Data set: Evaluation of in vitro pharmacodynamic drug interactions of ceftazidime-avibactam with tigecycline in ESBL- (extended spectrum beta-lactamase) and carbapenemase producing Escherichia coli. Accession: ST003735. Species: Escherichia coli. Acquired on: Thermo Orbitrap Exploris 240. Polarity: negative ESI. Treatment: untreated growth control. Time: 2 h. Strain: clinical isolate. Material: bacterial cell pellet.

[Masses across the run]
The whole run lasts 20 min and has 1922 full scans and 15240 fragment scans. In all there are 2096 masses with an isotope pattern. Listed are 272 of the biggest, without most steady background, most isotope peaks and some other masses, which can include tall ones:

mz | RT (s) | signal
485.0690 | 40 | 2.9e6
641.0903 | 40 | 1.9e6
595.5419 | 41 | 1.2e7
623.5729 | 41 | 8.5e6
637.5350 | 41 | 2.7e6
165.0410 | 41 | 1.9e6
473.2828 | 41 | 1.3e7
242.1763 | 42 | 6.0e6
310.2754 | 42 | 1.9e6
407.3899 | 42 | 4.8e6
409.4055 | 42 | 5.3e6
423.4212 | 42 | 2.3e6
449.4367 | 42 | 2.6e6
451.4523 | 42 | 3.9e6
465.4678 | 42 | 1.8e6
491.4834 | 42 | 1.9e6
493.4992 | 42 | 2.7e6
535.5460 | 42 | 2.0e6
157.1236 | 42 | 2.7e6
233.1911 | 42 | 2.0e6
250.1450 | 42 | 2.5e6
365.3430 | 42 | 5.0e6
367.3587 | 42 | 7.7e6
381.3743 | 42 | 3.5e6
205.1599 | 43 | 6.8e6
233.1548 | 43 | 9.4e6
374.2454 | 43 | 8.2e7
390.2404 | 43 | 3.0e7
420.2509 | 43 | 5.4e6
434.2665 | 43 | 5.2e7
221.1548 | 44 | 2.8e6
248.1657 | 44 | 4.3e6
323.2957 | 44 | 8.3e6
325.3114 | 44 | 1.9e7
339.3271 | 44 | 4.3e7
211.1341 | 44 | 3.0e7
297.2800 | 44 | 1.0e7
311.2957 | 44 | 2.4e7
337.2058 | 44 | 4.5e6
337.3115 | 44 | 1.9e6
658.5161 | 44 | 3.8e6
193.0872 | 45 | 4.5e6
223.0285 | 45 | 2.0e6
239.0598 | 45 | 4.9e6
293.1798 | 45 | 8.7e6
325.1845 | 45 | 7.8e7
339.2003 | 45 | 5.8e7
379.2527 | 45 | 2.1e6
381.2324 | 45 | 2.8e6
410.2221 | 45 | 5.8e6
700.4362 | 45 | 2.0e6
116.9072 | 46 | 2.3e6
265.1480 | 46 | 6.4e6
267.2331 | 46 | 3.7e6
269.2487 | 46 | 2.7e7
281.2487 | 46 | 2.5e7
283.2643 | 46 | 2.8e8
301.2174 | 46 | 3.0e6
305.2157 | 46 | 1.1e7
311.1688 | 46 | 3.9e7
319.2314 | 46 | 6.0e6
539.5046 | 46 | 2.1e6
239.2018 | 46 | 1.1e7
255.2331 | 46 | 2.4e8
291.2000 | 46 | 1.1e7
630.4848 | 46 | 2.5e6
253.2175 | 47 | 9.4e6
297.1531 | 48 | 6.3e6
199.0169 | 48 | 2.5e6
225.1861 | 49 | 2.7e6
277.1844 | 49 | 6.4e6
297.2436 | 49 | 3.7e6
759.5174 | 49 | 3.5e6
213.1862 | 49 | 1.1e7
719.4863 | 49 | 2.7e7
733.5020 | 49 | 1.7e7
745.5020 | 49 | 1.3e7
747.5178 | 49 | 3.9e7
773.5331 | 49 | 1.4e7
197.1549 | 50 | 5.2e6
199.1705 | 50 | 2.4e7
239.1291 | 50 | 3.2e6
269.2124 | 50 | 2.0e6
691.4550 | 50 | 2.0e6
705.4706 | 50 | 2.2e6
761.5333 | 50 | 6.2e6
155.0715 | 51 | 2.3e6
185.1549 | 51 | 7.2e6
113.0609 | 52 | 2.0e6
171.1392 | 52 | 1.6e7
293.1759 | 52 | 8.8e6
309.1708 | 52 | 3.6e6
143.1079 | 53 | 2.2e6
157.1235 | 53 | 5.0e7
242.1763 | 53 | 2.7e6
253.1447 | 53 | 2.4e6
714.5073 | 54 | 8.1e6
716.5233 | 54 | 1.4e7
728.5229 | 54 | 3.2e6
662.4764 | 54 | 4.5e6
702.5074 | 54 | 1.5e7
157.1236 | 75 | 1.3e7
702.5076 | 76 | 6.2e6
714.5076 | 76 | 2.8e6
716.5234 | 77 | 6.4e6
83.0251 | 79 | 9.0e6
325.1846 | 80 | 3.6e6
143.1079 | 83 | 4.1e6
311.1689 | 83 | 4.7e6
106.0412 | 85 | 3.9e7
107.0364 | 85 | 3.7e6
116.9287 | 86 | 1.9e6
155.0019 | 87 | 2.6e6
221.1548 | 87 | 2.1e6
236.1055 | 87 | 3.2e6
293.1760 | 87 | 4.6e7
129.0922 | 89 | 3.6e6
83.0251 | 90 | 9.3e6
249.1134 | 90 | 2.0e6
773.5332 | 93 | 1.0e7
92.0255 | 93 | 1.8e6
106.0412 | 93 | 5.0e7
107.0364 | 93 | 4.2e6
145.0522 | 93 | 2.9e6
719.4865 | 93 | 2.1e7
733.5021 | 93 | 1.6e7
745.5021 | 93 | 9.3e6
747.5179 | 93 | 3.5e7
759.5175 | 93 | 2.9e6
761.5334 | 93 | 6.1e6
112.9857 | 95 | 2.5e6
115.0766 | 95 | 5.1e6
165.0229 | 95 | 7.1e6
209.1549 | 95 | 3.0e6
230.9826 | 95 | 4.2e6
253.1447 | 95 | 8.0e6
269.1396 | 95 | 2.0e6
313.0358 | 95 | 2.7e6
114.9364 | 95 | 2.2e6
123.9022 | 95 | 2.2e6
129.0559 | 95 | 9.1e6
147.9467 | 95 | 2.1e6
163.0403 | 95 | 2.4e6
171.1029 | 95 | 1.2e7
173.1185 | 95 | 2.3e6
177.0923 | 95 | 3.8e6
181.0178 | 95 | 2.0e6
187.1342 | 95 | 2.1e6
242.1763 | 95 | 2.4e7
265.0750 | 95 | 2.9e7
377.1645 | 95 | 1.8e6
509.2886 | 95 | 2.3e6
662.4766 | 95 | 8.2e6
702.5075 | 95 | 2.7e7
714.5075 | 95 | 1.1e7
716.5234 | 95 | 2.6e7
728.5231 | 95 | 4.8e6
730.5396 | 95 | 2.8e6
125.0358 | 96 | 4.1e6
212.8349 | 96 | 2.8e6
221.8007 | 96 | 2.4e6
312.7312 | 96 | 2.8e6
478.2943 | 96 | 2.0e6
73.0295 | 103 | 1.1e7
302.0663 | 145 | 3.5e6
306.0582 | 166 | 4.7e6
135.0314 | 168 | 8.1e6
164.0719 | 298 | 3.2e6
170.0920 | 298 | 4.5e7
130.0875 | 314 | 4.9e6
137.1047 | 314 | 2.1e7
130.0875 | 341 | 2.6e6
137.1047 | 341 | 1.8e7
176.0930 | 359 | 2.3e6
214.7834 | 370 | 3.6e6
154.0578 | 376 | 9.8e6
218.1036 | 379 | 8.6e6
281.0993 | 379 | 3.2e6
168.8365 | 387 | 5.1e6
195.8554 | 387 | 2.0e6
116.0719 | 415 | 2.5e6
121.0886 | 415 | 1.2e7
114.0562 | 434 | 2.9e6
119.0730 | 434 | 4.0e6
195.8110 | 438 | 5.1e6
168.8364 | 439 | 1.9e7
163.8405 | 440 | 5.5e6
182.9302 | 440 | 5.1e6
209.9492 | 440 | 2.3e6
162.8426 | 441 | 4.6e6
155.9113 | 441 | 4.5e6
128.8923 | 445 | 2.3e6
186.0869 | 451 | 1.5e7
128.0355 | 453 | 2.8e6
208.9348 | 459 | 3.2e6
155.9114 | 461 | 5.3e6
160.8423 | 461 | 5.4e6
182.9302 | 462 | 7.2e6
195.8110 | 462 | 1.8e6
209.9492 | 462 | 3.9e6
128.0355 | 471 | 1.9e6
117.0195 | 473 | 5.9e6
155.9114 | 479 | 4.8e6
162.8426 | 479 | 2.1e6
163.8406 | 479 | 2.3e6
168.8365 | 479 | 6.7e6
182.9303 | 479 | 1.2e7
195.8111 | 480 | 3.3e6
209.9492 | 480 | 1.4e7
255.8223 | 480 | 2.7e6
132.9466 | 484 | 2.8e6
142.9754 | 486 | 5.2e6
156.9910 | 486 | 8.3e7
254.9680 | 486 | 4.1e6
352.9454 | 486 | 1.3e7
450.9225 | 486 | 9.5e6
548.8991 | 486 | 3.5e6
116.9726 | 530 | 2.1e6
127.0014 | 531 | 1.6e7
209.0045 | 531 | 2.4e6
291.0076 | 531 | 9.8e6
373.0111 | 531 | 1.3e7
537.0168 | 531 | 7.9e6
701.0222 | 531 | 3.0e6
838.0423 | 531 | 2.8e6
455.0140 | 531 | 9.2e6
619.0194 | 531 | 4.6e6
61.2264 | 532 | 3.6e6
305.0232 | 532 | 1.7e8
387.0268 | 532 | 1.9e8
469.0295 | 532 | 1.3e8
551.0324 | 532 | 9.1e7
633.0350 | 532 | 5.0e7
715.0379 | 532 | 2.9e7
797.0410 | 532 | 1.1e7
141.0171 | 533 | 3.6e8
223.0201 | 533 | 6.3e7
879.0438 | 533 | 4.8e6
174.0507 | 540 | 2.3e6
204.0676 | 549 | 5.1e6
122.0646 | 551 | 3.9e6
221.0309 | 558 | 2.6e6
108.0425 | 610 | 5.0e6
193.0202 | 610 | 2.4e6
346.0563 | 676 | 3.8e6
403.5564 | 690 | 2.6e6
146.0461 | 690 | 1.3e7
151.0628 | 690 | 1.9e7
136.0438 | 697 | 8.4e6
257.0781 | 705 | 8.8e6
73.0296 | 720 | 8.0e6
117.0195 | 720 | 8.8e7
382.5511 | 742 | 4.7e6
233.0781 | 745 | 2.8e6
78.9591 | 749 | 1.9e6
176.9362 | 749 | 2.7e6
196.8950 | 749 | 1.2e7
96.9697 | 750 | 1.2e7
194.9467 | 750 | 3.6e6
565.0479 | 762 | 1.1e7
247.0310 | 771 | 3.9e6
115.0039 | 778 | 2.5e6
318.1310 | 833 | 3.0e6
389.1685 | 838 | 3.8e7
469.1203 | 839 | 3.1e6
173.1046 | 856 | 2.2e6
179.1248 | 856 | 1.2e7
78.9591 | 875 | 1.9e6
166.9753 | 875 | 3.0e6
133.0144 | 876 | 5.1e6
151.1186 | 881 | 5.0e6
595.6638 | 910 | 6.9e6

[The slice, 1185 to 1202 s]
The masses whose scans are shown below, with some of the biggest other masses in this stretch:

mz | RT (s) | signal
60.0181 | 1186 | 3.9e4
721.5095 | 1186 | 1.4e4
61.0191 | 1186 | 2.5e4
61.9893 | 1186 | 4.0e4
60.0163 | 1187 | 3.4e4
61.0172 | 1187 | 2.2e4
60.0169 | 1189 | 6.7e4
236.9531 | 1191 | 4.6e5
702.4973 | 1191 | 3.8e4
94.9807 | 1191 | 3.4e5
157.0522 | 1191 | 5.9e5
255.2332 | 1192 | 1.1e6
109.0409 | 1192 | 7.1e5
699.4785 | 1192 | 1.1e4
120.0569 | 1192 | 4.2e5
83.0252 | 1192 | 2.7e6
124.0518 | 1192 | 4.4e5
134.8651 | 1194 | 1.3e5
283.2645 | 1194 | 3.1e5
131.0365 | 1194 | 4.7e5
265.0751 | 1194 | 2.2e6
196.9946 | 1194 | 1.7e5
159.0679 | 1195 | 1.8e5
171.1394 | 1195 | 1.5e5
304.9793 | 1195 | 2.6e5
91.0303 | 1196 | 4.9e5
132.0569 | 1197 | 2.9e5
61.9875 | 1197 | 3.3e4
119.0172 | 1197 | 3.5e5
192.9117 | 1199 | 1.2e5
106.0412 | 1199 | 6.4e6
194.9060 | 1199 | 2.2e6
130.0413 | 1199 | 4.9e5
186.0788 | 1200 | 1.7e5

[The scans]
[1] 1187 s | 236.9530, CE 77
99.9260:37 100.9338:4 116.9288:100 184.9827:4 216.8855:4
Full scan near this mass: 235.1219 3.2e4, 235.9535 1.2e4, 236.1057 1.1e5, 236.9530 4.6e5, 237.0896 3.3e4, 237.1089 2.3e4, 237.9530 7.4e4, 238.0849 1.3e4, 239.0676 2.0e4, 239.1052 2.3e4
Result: Reads as inorganic or metal-containing ion. This scan alone may not settle the call. (p = 0.78)

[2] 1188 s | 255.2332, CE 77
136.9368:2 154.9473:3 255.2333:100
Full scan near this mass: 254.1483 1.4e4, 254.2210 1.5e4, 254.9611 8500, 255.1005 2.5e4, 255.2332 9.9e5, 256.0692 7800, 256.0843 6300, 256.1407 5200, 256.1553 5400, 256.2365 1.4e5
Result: The ion is C16H31O2-. This scan alone may not settle the call.

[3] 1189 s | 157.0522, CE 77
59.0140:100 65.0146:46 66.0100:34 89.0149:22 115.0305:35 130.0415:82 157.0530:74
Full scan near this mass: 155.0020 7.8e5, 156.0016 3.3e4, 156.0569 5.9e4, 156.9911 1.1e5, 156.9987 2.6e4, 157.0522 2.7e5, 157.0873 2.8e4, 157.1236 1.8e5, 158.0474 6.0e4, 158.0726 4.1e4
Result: C8H5N4-; most likely C8H6N4 as [M-H]-. No structure assigned. (p = 0.92) The spectrum may be mixed.
Annotated peaks: 157.0530 C8H5N4- (precursor); 130.0415 C7H4N3- (HCN lost); 65.0146 C3HN2- (C5H4N2 lost)
Structure candidates for C8H6N4 [M-H]-, most likely first: [3-(cyanoamino)phenyl]cyanamide, N#CNc1cccc(NC#N)c1: 6%; [2-(cyanoamino)phenyl]cyanamide, N#CNc1ccccc1NC#N: 6%; quinoxaline-2,3-diimine, N=C1N=c2ccccc2=NC1=N: 5%; [4-(cyanoamino)phenyl]cyanamide, N#CNc1ccc(NC#N)cc1: 4%; something else: 79%

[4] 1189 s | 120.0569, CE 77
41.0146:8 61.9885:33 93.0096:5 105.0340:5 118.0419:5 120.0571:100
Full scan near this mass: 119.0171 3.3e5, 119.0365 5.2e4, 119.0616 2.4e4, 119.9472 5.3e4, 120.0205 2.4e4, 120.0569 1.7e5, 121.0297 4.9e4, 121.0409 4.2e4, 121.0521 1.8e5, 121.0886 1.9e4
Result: Tentative composition C6H6N3-.

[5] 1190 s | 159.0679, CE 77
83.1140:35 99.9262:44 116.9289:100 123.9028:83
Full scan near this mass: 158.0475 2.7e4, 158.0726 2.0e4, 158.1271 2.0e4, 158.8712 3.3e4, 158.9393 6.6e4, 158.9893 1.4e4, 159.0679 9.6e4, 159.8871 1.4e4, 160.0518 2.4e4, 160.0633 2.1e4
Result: The ion is C8H7N4-. This scan alone may not settle the call. Much of the strong signal is not assigned to this ion. The spectrum may be mixed.

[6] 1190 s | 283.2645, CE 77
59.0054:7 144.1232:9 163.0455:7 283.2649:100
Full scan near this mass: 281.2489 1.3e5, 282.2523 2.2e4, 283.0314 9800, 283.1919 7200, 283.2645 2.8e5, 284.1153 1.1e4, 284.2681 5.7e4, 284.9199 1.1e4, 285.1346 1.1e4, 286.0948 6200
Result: The ion is C18H35O2-.

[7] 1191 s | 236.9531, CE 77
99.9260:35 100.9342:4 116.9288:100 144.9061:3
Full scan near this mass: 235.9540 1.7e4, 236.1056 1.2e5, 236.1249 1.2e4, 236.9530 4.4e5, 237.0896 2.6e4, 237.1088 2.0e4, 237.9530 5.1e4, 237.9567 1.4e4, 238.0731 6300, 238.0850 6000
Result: Reads as inorganic or metal-containing ion. This scan alone may not settle the call. (p = 0.78)

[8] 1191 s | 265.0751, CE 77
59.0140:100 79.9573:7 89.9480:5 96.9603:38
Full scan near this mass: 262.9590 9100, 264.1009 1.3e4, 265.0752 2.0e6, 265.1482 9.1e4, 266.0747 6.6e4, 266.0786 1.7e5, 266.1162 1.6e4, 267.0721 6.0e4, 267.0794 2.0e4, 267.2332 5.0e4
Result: The ion is C10H17O6S-. This scan alone may not settle the call. (p = 0.93).
Annotated peaks: 96.9603 HO4S- (C10H16O2 lost); 59.0140 C2H3O2-

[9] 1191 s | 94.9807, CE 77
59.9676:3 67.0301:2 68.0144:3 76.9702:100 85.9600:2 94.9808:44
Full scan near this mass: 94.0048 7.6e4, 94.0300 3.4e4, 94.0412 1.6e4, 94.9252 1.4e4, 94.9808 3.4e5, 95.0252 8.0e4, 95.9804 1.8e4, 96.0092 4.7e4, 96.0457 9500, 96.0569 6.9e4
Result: Reads as inorganic or metal-containing ion. (p = 0.80)

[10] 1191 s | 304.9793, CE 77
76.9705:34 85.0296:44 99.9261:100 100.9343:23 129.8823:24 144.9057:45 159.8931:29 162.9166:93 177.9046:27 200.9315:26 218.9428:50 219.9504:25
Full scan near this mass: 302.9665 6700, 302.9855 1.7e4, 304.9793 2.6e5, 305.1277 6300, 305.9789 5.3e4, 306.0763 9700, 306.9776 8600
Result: Reads as inorganic or metal-containing ion. (p = 0.80)

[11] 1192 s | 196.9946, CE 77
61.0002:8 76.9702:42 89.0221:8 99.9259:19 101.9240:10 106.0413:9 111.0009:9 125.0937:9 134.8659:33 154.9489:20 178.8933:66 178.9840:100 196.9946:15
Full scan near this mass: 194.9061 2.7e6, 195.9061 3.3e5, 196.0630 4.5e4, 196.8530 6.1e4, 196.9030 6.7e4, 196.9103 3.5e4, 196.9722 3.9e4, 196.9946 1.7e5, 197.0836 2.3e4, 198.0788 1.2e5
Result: Reads as inorganic or metal-containing ion. (p = 0.80) The spectrum may be mixed.

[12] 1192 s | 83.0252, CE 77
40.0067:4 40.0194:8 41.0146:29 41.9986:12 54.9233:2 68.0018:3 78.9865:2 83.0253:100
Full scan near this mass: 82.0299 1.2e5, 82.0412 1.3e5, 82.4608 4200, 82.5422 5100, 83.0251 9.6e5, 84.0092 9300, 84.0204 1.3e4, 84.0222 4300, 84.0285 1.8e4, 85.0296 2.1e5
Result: The ion is C3H3N2O-. (p = 1.00).
Annotated peaks: 83.0253 C3H3N2O- (precursor); 68.0018 C2N2O-•; 41.9986 CNO- (C2H3N lost); 40.0194 C2H2N- (HNCO lost)

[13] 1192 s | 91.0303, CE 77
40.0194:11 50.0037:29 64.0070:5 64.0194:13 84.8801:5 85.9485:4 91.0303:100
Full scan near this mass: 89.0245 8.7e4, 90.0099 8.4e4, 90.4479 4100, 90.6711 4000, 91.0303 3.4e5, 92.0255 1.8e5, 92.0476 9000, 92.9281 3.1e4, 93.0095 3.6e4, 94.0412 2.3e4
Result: The ion is C5H3N2-. (p = 1.00).
Annotated peaks: 91.0303 C5H3N2- (precursor); 64.0194 C4H2N- (HCN lost); 64.0070 C3N2-•; 50.0037 C3N- (C2H3N lost)

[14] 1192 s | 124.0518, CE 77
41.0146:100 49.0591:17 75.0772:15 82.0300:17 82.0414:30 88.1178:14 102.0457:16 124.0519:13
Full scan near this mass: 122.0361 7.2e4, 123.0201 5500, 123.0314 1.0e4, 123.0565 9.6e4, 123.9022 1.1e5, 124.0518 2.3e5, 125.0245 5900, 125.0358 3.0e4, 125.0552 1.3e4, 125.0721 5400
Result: C5H6N3O-; most likely C5H7N3O as [M-H]-. No structure assigned. (p = 0.95).
Annotated peaks: 124.0519 C5H6N3O- (precursor); 82.0414 C3H4N3- (C2H2O lost); 82.0300 C4H4NO- (CH2N2 lost)
Structure candidates for C5H7N3O [M-H]-, most likely first: 2-amino-4-hydroxy-6-methylpyrimidine, Cc1cc(O)nc(N)n1: 7%; 2,6-diamino-1H-pyridin-4-one, Nc1cc(=O)cc(N)[nH]1: 7%; something else: 86%

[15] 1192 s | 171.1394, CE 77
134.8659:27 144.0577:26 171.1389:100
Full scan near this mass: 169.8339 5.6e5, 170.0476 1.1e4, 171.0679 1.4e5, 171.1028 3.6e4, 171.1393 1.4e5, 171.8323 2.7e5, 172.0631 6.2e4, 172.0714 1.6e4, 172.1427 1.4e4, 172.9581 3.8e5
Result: Tentative composition C10H19O2-. The spectrum may be mixed.

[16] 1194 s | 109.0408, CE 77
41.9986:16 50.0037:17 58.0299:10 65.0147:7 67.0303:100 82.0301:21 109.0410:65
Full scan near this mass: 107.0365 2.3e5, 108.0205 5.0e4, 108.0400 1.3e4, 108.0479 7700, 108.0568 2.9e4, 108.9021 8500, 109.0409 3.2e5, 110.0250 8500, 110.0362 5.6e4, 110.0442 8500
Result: C5H5N2O-; most likely C5H6N2O as [M-H]-. No structure assigned. (p = 0.99).
Annotated peaks: 109.0410 C5H5N2O- (precursor); 82.0301 C4H4NO- (HCN lost); 67.0303 C3H3N2- (C2H2O lost); 65.0147 C3HN2- (C2H4O lost); 50.0037 C3N- (C2H5NO lost); 41.9986 CNO- (C4H5N lost)
Structure candidates for C5H6N2O [M-H]-, most likely first: N-[(Z)-2-cyanoethenyl]acetamide, CC(=O)NC=CC#N: 31%; N-(1-cyanoethenyl)acetamide, C=C(C#N)NC(C)=O: 12%; 1-Acetylimidazole, CC(=O)n1ccnc1: 4%; something else: 53%

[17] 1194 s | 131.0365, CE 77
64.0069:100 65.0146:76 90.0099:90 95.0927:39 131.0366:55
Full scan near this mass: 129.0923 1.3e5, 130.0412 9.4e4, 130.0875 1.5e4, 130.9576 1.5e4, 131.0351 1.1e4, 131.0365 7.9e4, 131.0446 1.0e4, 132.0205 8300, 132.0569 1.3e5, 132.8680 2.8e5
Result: The ion is C6H3N4-. (p = 0.99).
Annotated peaks: 131.0366 C6H3N4- (precursor); 90.0099 C4N3- (C2H3N lost); 65.0146 C3HN2- (C3H2N2 lost); 64.0069 C3N2-•

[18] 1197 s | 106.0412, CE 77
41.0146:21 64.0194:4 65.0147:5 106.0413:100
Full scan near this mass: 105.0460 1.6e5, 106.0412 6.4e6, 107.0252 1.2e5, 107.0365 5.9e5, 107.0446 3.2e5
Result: C5H4N3-; most likely C5H5N3 as [M-H]-. No structure assigned. (p = 0.90).
Annotated peaks: 106.0413 C5H4N3- (precursor); 65.0147 C3HN2- (C2H3N lost); 64.0194 C4H2N- (CH2N2 lost)

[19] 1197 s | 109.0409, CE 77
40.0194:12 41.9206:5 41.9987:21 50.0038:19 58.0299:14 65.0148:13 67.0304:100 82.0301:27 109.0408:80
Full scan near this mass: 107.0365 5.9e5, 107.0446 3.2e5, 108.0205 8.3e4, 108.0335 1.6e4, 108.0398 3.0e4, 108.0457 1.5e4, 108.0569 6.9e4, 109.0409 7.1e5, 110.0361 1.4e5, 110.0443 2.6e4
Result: C5H5N2O-; most likely C5H6N2O as [M-H]-. No structure assigned. (p = 0.99).
Annotated peaks: 109.0408 C5H5N2O- (precursor); 82.0301 C4H4NO- (HCN lost); 67.0304 C3H3N2- (C2H2O lost); 65.0148 C3HN2- (C2H4O lost); 50.0038 C3N- (C2H5NO lost); 41.9987 CNO- (C4H5N lost); 40.0194 C2H2N- (C3H3NO lost)
Structure candidates for C5H6N2O [M-H]-, most likely first: N-[(Z)-2-cyanoethenyl]acetamide, CC(=O)NC=CC#N: 30%; N-(1-cyanoethenyl)acetamide, C=C(C#N)NC(C)=O: 8%; something else: 62%

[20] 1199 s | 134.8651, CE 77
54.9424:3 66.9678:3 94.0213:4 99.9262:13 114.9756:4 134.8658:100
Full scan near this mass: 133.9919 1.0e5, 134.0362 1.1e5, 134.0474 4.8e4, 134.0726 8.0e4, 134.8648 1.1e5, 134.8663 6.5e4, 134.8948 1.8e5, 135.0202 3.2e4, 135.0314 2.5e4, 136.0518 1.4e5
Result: Reads as inorganic or metal-containing ion. (p = 0.65) The spectrum may be mixed.

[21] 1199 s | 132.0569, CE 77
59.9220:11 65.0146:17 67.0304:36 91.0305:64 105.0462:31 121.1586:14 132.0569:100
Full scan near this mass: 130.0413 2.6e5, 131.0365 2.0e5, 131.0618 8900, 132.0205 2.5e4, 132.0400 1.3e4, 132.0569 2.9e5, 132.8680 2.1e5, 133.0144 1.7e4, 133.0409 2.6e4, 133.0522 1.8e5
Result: The ion is C7H6N3-. (p = 1.00).
Annotated peaks: 132.0569 C7H6N3- (precursor); 105.0462 C6H5N2- (HCN lost); 91.0305 C5H3N2- (C2H3N lost); 67.0304 C3H3N2- (C4H3N lost); 65.0146 C3HN2- (C4H5N lost)

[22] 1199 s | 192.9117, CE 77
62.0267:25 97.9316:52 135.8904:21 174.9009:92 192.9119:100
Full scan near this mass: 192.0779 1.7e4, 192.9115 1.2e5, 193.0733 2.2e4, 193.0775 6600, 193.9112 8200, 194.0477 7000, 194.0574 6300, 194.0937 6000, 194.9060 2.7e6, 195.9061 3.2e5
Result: Reads as inorganic or metal-containing ion. (p = 0.65)

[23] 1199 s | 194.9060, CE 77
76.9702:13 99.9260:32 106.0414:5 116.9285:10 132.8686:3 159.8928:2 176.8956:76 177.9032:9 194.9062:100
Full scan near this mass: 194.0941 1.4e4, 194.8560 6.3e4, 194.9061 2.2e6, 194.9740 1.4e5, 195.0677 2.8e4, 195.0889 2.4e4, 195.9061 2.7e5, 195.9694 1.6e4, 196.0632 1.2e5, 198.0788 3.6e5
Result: Reads as inorganic or metal-containing ion. (p = 0.80)

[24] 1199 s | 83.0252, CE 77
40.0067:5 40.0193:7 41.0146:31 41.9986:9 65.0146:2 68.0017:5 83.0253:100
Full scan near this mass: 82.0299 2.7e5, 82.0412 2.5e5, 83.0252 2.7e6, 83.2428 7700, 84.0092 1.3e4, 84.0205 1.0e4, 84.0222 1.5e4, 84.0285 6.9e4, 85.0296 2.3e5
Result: The ion is C3H3N2O-. (p = 1.00).
Annotated peaks: 83.0253 C3H3N2O- (precursor); 68.0017 C2N2O-•; 65.0146 C3HN2- (H2O lost); 41.9986 CNO- (C2H3N lost); 40.0193 C2H2N- (HNCO lost)

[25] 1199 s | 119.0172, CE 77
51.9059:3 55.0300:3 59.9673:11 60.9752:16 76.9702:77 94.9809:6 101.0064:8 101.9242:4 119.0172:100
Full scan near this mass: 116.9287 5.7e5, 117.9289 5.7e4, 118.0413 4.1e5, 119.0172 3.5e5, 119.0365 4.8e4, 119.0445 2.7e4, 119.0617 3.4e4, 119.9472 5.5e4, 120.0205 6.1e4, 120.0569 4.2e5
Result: Losses from the precursor: H2O to 101.0064, C3H6 to 76.9702.

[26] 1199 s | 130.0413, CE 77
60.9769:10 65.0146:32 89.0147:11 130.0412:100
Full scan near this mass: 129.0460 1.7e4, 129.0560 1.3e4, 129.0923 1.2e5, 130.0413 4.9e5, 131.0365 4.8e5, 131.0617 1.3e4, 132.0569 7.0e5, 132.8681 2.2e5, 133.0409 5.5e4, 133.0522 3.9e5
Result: C7H4N3-; most likely C7H5N3 as [M-H]-. No structure assigned. (p = 0.90).
Annotated peaks: 130.0412 C7H4N3- (precursor); 65.0146 C3HN2- (C4H3N lost)
Structure candidates for C7H5N3 [M-H]-, most likely first: 3-(2-methylpyrazol-3-yl)prop-2-ynenitrile, Cn1nccc1C#CC#N: 14%; 2-(1,3-dihydropyrrol-2-ylidene)propanedinitrile, N#CC(C#N)=C1CC=CN1: 5%; something else: 81%

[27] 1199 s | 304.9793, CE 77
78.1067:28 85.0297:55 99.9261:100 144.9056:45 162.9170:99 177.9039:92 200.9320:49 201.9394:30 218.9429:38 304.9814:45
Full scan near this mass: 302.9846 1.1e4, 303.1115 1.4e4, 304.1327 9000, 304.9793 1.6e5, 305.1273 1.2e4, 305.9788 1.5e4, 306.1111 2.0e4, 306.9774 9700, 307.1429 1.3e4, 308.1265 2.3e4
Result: Reads as inorganic or metal-containing ion. (p = 0.80)

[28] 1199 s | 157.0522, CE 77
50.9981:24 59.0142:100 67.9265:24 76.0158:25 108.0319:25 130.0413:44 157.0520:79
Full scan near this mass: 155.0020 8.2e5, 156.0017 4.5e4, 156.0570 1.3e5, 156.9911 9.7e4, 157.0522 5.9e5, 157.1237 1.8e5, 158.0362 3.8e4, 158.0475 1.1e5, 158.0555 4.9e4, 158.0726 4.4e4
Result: The ion is C8H5N4-. This scan alone may not settle the call.

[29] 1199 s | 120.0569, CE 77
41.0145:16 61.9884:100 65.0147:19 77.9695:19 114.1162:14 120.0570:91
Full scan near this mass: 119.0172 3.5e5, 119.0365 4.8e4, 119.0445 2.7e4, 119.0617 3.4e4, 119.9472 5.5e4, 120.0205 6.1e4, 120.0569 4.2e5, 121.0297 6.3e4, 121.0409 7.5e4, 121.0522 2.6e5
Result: The ion is C6H6N3-. This scan alone may not settle the call.

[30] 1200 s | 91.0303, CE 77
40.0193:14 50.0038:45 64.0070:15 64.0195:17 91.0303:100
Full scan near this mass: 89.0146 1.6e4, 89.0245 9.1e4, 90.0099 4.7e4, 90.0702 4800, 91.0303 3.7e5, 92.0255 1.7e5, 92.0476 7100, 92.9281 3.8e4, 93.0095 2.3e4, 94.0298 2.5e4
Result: The ion is C5H3N2-. (p = 1.00).
Annotated peaks: 91.0303 C5H3N2- (precursor); 64.0195 C4H2N- (HCN lost); 64.0070 C3N2-•; 50.0038 C3N- (C2H3N lost)

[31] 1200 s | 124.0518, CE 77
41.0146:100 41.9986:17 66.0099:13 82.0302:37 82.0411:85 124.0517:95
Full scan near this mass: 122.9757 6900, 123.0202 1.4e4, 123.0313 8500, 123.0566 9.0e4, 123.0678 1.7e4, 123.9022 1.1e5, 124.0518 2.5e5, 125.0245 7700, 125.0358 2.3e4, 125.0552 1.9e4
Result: The ion is C5H6N3O-. (p = 1.00).
Annotated peaks: 124.0517 C5H6N3O- (precursor); 82.0411 C3H4N3- (C2H2O lost); 82.0302 C4H4NO- (CH2N2 lost); 41.9986 CNO- (C4H6N2 lost)

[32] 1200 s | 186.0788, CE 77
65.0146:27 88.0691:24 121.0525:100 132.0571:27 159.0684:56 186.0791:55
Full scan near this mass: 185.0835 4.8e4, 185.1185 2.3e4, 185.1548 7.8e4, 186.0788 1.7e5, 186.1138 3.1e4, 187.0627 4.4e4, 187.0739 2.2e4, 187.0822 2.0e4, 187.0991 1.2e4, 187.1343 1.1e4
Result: C9H8N5-; most likely C9H9N5 as [M-H]-. No structure assigned. (p = 0.98).
Annotated peaks: 186.0791 C9H8N5- (precursor); 159.0684 C8H7N4- (HCN lost); 132.0571 C7H6N3- (C2H2N2 lost); 121.0525 C5H5N4- (C4H3N lost); 65.0146 C3HN2- (C6H7N3 lost)

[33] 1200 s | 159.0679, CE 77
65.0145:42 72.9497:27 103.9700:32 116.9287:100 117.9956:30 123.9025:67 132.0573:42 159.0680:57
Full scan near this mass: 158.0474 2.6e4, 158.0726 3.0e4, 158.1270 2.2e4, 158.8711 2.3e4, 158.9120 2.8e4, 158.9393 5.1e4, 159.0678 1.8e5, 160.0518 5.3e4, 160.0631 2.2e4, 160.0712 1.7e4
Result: The ion is C8H7N4-. This scan alone may not settle the call. Much of the strong signal is not assigned to this ion.

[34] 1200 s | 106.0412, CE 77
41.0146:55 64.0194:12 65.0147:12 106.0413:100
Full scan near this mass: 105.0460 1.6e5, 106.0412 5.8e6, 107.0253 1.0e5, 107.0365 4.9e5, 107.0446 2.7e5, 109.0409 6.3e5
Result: The ion is C5H4N3-. (p = 1.00).
Annotated peaks: 106.0413 C5H4N3- (precursor); 65.0147 C3HN2- (C2H3N lost); 64.0194 C4H2N- (CH2N2 lost)

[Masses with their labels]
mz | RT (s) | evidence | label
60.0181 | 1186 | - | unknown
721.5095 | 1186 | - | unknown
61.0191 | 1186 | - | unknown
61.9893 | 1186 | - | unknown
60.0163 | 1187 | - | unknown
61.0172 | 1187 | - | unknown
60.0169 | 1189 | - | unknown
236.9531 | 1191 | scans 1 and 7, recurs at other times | probably an inorganic or metal-containing ion (perhaps background, or a peak's tail)
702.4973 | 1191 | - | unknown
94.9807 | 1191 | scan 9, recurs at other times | probably an inorganic or metal-containing ion (perhaps background, or a peak's tail)
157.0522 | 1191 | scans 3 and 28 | probably C8H6N4 [M-H]- (the spectrum may be mixed)
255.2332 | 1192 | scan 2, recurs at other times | probably C16H31O2- (perhaps background, or a peak's tail)
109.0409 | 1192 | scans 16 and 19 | probably C5H6N2O [M-H]-
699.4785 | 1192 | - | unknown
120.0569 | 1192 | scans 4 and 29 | tentatively C6H6N3-
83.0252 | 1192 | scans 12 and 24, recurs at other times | C3H3N2O- (perhaps background, or a peak's tail)
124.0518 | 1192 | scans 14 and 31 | probably C5H7N3O [M-H]-
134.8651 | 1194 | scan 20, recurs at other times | probably an inorganic or metal-containing ion (perhaps background, or a peak's tail)
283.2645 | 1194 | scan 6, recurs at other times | probably C18H35O2- (perhaps background, or a peak's tail)
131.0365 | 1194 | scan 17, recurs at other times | C6H3N4- (perhaps background, or a peak's tail)
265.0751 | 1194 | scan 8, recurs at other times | probably C10H17O6S- (perhaps background, or a peak's tail)
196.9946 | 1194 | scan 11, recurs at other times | probably an inorganic or metal-containing ion (perhaps background, or a peak's tail)
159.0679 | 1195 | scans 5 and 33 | probably C8H7N4- (the spectrum may be mixed)
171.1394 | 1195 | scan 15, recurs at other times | tentatively C10H19O2- (the spectrum may be mixed) (perhaps background, or a peak's tail)
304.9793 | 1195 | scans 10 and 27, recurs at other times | probably an inorganic or metal-containing ion (perhaps background, or a peak's tail)
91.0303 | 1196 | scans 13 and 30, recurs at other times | C5H3N2- (perhaps background, or a peak's tail)
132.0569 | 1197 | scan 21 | C7H6N3-
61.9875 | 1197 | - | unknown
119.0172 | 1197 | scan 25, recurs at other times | unknown (perhaps background, or a peak's tail)
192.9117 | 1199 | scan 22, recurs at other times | probably an inorganic or metal-containing ion (perhaps background, or a peak's tail)
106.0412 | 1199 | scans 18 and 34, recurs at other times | probably C5H5N3 [M-H]- (perhaps background, or a peak's tail)
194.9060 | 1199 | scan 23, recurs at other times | probably an inorganic or metal-containing ion (perhaps background, or a peak's tail)
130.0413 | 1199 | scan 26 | probably C7H5N3 [M-H]-
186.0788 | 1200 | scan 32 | probably C9H9N5 [M-H]-